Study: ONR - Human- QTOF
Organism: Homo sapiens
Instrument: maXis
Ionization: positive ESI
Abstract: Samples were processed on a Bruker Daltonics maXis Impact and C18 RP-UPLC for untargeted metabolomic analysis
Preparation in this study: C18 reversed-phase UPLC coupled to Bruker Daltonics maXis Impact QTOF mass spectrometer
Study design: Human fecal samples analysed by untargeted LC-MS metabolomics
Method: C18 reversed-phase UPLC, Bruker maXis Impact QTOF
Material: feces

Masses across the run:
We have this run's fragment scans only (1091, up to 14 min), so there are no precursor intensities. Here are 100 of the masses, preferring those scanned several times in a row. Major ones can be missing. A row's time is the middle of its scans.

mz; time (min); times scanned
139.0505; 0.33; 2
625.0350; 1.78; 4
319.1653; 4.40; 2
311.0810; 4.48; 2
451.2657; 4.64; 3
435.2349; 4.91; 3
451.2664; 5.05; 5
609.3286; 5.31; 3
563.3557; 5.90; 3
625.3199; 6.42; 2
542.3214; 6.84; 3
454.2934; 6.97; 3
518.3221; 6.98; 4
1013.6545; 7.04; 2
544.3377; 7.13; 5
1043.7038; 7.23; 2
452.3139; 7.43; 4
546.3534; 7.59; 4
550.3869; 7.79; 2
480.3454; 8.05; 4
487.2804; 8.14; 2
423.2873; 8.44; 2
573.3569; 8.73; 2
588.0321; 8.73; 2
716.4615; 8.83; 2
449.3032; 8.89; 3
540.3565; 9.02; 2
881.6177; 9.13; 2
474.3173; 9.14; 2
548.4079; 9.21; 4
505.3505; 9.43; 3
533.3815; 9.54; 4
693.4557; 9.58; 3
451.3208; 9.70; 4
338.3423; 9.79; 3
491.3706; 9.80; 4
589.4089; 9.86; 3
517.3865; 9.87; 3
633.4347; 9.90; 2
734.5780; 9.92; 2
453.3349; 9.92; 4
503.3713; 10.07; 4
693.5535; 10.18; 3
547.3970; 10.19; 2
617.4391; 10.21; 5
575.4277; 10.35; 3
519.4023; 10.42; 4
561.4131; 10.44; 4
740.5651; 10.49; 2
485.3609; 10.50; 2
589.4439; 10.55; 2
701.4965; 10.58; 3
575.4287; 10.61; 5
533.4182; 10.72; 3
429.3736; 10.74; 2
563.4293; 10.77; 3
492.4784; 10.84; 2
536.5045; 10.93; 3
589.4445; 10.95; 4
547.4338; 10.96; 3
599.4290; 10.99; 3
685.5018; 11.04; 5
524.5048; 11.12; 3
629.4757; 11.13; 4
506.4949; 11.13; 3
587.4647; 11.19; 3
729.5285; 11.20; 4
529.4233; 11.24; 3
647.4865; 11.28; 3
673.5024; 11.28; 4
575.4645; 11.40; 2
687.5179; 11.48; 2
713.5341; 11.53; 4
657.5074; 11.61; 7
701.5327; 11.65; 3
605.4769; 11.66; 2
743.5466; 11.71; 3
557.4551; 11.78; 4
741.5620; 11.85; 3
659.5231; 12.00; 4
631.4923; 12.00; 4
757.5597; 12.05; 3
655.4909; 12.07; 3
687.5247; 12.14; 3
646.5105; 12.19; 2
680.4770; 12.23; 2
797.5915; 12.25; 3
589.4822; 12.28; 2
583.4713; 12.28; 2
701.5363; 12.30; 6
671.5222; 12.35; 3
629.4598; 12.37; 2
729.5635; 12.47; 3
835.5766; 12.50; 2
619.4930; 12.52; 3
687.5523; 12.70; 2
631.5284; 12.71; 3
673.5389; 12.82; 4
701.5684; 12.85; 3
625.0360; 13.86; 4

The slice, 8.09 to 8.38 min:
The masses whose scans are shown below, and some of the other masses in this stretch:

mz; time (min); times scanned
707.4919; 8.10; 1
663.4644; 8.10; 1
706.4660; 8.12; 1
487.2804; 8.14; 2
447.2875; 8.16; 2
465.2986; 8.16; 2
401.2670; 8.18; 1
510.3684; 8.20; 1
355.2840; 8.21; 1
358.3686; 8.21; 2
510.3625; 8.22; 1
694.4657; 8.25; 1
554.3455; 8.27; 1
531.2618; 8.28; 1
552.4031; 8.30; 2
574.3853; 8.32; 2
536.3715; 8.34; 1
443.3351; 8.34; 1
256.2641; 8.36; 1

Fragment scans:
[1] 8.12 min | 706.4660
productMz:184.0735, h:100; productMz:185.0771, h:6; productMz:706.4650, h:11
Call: Likely formula C36H68NO10P ([M+H]+, ion C36H69NO10P+). Class: Glycerophospholipids.
Fragment ions:
  706.4650 C36H69NO10P+ precursor
  184.0735 C5H15NO4P+

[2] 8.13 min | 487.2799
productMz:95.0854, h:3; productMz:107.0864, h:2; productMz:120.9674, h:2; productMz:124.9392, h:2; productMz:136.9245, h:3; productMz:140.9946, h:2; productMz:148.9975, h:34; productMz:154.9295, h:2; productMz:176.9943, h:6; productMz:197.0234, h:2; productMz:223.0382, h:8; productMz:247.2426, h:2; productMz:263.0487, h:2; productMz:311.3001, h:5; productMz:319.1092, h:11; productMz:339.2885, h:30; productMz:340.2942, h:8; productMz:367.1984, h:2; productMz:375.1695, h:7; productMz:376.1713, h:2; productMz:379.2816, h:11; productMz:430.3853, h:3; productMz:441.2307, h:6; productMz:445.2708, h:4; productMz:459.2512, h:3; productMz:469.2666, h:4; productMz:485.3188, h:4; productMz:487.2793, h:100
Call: Probably LPA 20:1, C23H45O7P, as [M+Na]+.
Fragment ions:
  487.2793 C23H45NaO7P+ precursor
  445.2708 C21H43NaO6P+ (C2H2O lost)
  379.2816 C21H40NaO4+
  339.2885 C19H40NaO3+
  247.2426 C18H31+
  148.9975 C2H7NaO4P+
  107.0864 C8H11+
  95.0854 C7H11+

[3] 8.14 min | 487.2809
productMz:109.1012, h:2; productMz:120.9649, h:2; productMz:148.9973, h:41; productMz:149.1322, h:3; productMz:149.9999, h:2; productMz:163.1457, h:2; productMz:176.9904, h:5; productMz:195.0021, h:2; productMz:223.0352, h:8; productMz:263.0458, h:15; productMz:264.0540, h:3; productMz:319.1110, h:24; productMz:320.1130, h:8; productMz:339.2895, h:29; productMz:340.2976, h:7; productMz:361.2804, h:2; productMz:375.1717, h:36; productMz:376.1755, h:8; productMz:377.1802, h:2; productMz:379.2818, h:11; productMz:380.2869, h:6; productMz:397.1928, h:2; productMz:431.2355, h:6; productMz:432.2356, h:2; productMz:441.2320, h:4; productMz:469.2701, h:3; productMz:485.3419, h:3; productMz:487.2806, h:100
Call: Likely formula C23H45O7P ([M+Na]+, ion C23H45NaO7P+). Class: Glycerophospholipids.
Fragment ions:
  487.2806 C23H45NaO7P+ precursor
  469.2701 C23H43NaO6P+ (H2O lost)
  379.2818 C21H40NaO4+
  339.2895 C21H39O3+
  223.0352 C5H13NaO6P+
  149.1322 C11H17+
  148.9973 C2H7NaO4P+
  109.1012 C8H13+

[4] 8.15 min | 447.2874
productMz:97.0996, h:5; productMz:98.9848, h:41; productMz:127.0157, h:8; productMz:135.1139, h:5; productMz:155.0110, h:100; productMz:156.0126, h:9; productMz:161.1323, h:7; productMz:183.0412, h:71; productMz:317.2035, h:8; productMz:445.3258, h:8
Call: The ion is C23H44O6P+. Another ion of the same compound would help confirm this.
Fragment ions:
  183.0412 C5H12O5P+
  161.1323 C12H17+
  155.0110 C3H8O5P+
  127.0157 C2H8O4P+
  98.9848 H4O4P+

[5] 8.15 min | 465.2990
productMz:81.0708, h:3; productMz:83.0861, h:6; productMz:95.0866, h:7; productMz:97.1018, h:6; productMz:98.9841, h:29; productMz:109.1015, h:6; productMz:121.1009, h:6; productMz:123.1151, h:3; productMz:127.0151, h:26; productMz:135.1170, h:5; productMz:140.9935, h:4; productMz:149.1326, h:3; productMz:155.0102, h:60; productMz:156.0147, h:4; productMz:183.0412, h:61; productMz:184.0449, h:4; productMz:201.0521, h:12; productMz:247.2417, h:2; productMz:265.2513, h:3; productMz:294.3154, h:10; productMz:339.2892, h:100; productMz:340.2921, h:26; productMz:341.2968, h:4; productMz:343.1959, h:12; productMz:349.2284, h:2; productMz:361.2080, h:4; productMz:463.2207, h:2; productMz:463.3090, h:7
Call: Elutes with scan 2, and the two masses fit one molecule, C23H45O7P, as [M+Na]+ there and [M+H]+ here. So this ion is probably C23H46O7P+.
Fragment ions:
  339.2892 C21H39O3+
  201.0521 C5H14O6P+
  183.0412 C5H12O5P+
  155.0102 C3H8O5P+
  135.1170 C10H15+
  127.0151 C2H8O4P+
  121.1009 C9H13+
  109.1015 C8H13+
  98.9841 H4O4P+
  97.1018 C7H13+
  95.0866 C7H11+
  83.0861 C6H11+
Candidates for C23H45O7P [M+H]+, with the chance of each:
  51% CCCCCCCCC=CCCCCCCCC(=O)OCC(O)COP(=O)(O)OCC
  10% CCCCCCCCC=CCCCCCCCC(=O)OCC(O)COP(=O)(OC)OC
  39% something else

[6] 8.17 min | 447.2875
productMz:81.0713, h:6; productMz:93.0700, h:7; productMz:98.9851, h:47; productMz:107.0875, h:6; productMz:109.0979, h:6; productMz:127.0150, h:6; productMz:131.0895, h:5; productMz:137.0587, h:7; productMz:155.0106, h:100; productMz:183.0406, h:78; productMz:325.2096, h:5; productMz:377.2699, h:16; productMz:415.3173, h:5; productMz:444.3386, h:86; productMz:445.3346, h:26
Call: The ion is C23H44O6P+. Another ion of the same compound would help confirm this.

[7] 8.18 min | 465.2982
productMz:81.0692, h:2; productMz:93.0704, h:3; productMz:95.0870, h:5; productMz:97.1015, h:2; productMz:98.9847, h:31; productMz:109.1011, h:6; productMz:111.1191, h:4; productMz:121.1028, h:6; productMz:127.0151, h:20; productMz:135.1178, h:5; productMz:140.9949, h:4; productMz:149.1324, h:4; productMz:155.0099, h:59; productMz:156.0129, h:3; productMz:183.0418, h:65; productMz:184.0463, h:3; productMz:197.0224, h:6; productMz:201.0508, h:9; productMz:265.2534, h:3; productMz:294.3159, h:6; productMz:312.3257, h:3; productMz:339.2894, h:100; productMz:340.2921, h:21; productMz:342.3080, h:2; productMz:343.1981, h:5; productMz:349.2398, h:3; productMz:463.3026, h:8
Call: Elutes with scan 2, and together they fit one molecule, C23H45O7P, as [M+Na]+ there and [M+H]+ here. That would make the ion C23H46O7P+.
Fragment ions:
  339.2894 C21H39O3+
  197.0224 C5H10O6P+
  183.0418 C5H12O5P+
  155.0099 C3H8O5P+
  149.1324 C11H17+
  135.1178 C10H15+
  127.0151 C2H8O4P+
  109.1011 C8H13+
  98.9847 H4O4P+
Candidates for C23H45O7P [M+H]+, with the chance of each:
  51% CCCCCCCCC=CCCCCCCCC(=O)OCC(O)COP(=O)(O)OCC
  10% CCCCCCCCC=CCCCCCCCC(=O)OCC(O)COP(=O)(OC)OC
  39% something else

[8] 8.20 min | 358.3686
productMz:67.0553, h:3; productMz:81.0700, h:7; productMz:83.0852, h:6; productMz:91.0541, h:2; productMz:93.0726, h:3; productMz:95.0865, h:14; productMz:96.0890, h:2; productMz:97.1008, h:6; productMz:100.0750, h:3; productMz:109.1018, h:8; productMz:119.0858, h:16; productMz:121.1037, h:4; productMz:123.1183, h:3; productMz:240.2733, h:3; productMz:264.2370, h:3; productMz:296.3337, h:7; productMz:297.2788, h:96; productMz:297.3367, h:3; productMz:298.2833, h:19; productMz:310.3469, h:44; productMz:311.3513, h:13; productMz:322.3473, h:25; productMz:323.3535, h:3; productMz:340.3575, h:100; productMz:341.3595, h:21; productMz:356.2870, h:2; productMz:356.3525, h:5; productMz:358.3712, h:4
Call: Likely formula C22H47NO2 ([M+H]+, ion C22H48NO2+).
Fragment ions:
  358.3712 C22H48NO2+ precursor
  340.3575 C22H46NO+ (H2O lost)
  322.3473 C22H44N+ (2 H2O lost)
  310.3469 C21H44N+ (CH4O2 lost)
  109.1018 C8H13+
  97.1008 C7H13+
  95.0865 C7H11+
  83.0852 C6H11+
  81.0700 C6H9+

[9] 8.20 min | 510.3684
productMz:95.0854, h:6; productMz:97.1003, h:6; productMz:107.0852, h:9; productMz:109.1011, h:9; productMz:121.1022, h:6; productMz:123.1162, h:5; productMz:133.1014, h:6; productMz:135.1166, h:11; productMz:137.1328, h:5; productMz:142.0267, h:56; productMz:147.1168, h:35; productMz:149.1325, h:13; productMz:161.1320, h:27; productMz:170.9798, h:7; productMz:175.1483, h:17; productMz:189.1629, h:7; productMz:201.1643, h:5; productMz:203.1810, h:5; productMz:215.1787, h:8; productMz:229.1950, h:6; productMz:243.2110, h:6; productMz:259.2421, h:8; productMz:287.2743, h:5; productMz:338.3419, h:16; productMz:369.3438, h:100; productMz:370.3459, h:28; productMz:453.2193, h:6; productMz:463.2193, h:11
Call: Ion formula probably C29H53NO4P+. A better scan would help confirm this.
Fragment ions:
  338.3419 C22H44NO+
  287.2743 C21H35+
  259.2421 C19H31+
  243.2110 C18H27+
  229.1950 C17H25+
  201.1643 C15H21+
  175.1483 C13H19+
  161.1320 C12H17+
  149.1325 C11H17+
  147.1168 C11H15+
  142.0267 C2H9NO4P+
  137.1328 C10H17+
  135.1166 C10H15+
  133.1014 C10H13+
  123.1162 C9H15+
  121.1022 C9H13+
  109.1011 C8H13+
  107.0852 C8H11+
  95.0854 C7H11+

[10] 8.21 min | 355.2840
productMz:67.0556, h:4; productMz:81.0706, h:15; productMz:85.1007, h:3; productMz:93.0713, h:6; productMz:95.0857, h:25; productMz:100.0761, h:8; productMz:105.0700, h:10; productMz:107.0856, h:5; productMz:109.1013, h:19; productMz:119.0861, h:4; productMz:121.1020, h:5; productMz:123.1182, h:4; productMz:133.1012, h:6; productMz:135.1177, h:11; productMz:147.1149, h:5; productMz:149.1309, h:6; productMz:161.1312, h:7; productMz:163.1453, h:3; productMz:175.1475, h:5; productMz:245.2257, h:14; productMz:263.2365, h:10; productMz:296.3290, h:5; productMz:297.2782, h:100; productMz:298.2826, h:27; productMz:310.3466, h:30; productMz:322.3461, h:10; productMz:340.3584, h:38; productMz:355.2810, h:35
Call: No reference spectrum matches. No confident formula. Small ions: 135.1177 C10H15+, 133.1012 C10H13+, 121.1020 C9H13+, 109.1013 C8H13+, 107.0856 C8H11+, 105.0700 C8H9+, 100.0761 C5H10NO+, 95.0857 C7H11+, 81.0706 C6H9+.

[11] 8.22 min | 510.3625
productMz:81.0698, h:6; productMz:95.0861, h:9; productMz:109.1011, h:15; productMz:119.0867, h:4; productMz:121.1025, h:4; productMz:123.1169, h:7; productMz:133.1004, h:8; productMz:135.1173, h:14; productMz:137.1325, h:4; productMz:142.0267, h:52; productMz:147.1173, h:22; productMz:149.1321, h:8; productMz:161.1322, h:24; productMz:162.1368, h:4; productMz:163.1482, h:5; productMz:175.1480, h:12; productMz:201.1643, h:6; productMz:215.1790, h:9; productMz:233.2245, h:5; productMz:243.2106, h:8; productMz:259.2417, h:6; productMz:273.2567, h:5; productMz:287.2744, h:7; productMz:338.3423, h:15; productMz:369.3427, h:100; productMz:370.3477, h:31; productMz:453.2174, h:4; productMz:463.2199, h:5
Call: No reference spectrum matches. Tentative formulas, best first: C29H52NO4S+ 0.49. Mass differences fit C2H8NO4P to 369.3427. Small ions: 163.1482 C12H19+, 161.1322 C12H17+, 147.1173 C11H15+, 135.1173 C10H15+, 123.1169 C9H15+, 109.1011 C8H13+, 95.0861 C7H11+, 81.0698 C6H9+.

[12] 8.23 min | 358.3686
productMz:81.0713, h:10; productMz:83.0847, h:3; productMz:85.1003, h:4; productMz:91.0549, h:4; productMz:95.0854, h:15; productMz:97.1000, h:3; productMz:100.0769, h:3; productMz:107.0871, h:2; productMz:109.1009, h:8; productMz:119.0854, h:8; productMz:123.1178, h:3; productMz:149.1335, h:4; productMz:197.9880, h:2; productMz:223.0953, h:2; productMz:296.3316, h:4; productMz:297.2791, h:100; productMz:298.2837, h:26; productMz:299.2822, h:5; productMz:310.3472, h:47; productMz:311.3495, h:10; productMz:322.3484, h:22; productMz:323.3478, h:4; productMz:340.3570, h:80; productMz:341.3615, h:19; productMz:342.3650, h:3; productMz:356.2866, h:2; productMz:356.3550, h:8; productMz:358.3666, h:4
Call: Ion formula probably C22H48NO2+.

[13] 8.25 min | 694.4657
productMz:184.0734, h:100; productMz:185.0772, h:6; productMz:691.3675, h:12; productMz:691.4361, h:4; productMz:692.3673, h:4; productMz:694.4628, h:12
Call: Probably PC 27:1;O2, C35H68NO10P, as [M+H]+.
Fragment ions:
  694.4628 C35H69NO10P+ precursor
  184.0734 C5H15NO4P+

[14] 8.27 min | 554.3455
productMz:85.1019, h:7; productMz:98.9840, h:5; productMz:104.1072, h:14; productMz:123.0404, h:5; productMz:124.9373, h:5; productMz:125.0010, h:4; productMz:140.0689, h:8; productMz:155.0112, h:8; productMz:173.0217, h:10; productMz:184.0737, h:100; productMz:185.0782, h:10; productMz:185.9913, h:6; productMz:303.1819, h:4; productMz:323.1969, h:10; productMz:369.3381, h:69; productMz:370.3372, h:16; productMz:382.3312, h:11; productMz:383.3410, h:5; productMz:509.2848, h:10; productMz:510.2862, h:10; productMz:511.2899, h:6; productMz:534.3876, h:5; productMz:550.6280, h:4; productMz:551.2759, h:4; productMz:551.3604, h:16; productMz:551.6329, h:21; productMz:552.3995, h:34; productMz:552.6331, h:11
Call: A weak lead: PC 18:0;O, C26H52NO9P, [M+H]+.
Fragment ions:
  382.3312 C23H44NO3+
  369.3381 C23H45O3+
  303.1819 C15H27O6+
  184.0737 C5H15NO4P+
  173.0217 C3H10O6P+
  155.0112 C3H8O5P+
  125.0010 C2H6O4P+
  104.1072 C5H14NO+
  98.9840 H4O4P+
  85.1019 C6H13+

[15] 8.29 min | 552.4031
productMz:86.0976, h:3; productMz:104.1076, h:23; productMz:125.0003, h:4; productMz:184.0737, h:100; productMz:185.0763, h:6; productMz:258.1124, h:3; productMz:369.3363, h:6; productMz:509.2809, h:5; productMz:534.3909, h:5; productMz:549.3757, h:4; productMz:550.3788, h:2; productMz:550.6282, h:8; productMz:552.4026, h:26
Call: Level 3: LPC 20:0 | C28H58NO7P | [M+H]+.
Fragment ions:
  552.4026 C28H59NO7P+ precursor
  534.3909 C28H57NO6P+ (H2O lost)
  369.3363 C23H45O3+
  184.0737 C5H15NO4P+
  125.0003 C2H6O4P+
  104.1076 C5H14NO+

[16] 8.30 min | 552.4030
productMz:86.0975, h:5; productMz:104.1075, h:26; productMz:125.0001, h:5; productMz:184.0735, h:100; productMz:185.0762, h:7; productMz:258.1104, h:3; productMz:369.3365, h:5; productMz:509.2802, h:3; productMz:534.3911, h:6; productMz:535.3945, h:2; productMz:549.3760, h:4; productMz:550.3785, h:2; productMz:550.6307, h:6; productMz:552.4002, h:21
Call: Level 3: LPC 20:0 | C28H58NO7P | [M+H]+.
Fragment ions:
  552.4002 C28H59NO7P+ precursor
  534.3911 C28H57NO6P+ (H2O lost)
  369.3365 C23H45O3+
  184.0735 C5H15NO4P+
  125.0001 C2H6O4P+
  104.1075 C5H14NO+
  86.0975 C5H12N+

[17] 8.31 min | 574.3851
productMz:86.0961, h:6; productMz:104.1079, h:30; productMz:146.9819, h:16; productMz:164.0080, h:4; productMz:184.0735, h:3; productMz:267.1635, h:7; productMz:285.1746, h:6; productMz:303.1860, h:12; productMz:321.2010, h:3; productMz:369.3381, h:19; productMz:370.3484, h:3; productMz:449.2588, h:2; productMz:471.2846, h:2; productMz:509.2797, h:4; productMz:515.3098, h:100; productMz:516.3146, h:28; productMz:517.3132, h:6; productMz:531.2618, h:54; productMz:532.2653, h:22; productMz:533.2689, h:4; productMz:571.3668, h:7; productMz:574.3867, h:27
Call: Appears at about the same time as scan 15, and the two masses fit one molecule, C28H58NO7P, as [M+H]+ there and [M+Na]+ here. The ion is then C28H58NNaO7P+.

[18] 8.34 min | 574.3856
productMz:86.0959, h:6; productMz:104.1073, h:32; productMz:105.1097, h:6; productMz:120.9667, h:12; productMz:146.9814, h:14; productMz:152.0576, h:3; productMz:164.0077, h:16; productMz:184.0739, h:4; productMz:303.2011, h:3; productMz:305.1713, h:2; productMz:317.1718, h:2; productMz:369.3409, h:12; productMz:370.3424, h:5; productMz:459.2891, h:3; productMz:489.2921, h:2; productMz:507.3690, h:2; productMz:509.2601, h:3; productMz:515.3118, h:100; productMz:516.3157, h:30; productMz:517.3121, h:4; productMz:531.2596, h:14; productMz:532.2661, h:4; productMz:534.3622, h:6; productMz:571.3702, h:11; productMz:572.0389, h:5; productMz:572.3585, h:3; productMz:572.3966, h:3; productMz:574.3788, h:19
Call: Comes out with scan 15, and together they fit one molecule, C28H58NO7P, as [M+H]+ there and [M+Na]+ here. Probably PC O-20:0, C28H58NO7P, as [M+Na]+. Another ion of the same compound would help confirm this.
Fragment ions:
  574.3788 C28H58NNaO7P+ precursor
  515.3118 C25H49NaO7P+ (C3H9N lost)
  369.3409 C26H43N+•
  164.0077 C2H8NNaO4P+
  146.9814 C2H5NaO4P+
  104.1073 C5H14NO+
  86.0959 C5H12N+

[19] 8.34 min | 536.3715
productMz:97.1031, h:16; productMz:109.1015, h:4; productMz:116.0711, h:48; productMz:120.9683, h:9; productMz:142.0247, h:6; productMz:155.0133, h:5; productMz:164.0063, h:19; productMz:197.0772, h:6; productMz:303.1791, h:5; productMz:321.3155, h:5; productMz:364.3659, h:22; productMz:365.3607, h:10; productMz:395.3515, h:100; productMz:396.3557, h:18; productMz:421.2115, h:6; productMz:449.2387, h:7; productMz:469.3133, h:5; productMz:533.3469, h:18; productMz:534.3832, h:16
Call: LPE 22:1, C27H54NO7P, [M+H]+; lysophosphatidylethanolamine by its class-specific fragments.
Fragment ions:
  395.3515 C25H47O3+
  321.3155 C22H41O+
  120.9683 C2H2O4P+
  116.0711 C5H10NO2+
  109.1015 C8H13+

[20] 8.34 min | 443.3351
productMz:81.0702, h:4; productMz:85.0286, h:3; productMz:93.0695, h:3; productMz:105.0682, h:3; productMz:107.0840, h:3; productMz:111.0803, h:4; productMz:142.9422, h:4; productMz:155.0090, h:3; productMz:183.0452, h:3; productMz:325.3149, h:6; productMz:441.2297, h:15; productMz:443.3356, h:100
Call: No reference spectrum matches. No confident formula. Small ions: 111.0803 C7H11O+, 93.0695 C7H9+, 85.0286 C4H5O2+, 81.0702 C6H9+.

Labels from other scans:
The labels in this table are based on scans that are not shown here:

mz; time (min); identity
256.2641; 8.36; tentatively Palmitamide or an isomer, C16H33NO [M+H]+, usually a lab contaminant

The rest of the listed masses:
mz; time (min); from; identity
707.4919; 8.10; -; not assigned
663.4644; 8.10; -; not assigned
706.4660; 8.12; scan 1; probably C36H68NO10P [M+H]+
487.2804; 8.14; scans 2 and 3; likely LPA 20:1, C23H45O7P [M+Na]+
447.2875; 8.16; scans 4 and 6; probably C23H44O6P+
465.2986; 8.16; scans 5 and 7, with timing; probably [M+H]+ of the molecule that gives 487.2804 (likely LPA 20:1)
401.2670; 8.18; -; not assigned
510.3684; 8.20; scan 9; tentatively C29H53NO4P+
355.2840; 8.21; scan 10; not assigned
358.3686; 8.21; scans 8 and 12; probably C22H47NO2 [M+H]+
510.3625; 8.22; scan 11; not assigned
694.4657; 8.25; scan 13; likely PC 27:1;O2, C35H68NO10P [M+H]+
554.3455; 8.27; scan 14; tentatively PC 18:0;O, C26H52NO9P [M+H]+
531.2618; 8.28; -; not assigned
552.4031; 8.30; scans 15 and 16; LPC 20:0, C28H58NO7P [M+H]+
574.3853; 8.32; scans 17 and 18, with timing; probably [M+Na]+ of the molecule that gives 552.4031 (LPC 20:0)
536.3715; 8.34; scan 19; LPE 22:1, C27H54NO7P [M+H]+
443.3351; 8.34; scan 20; not assigned

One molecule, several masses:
- At 8.14 min, 2 masses probably come from one molecule, likely LPA 20:1 (C23H45O7P): 487.2804 [M+Na]+ and 465.2986 [M+H]+.
- At 8.30 min, 2 masses probably come from one molecule, LPC 20:0 (C28H58NO7P): 552.4031 [M+H]+ and 574.3853 [M+Na]+.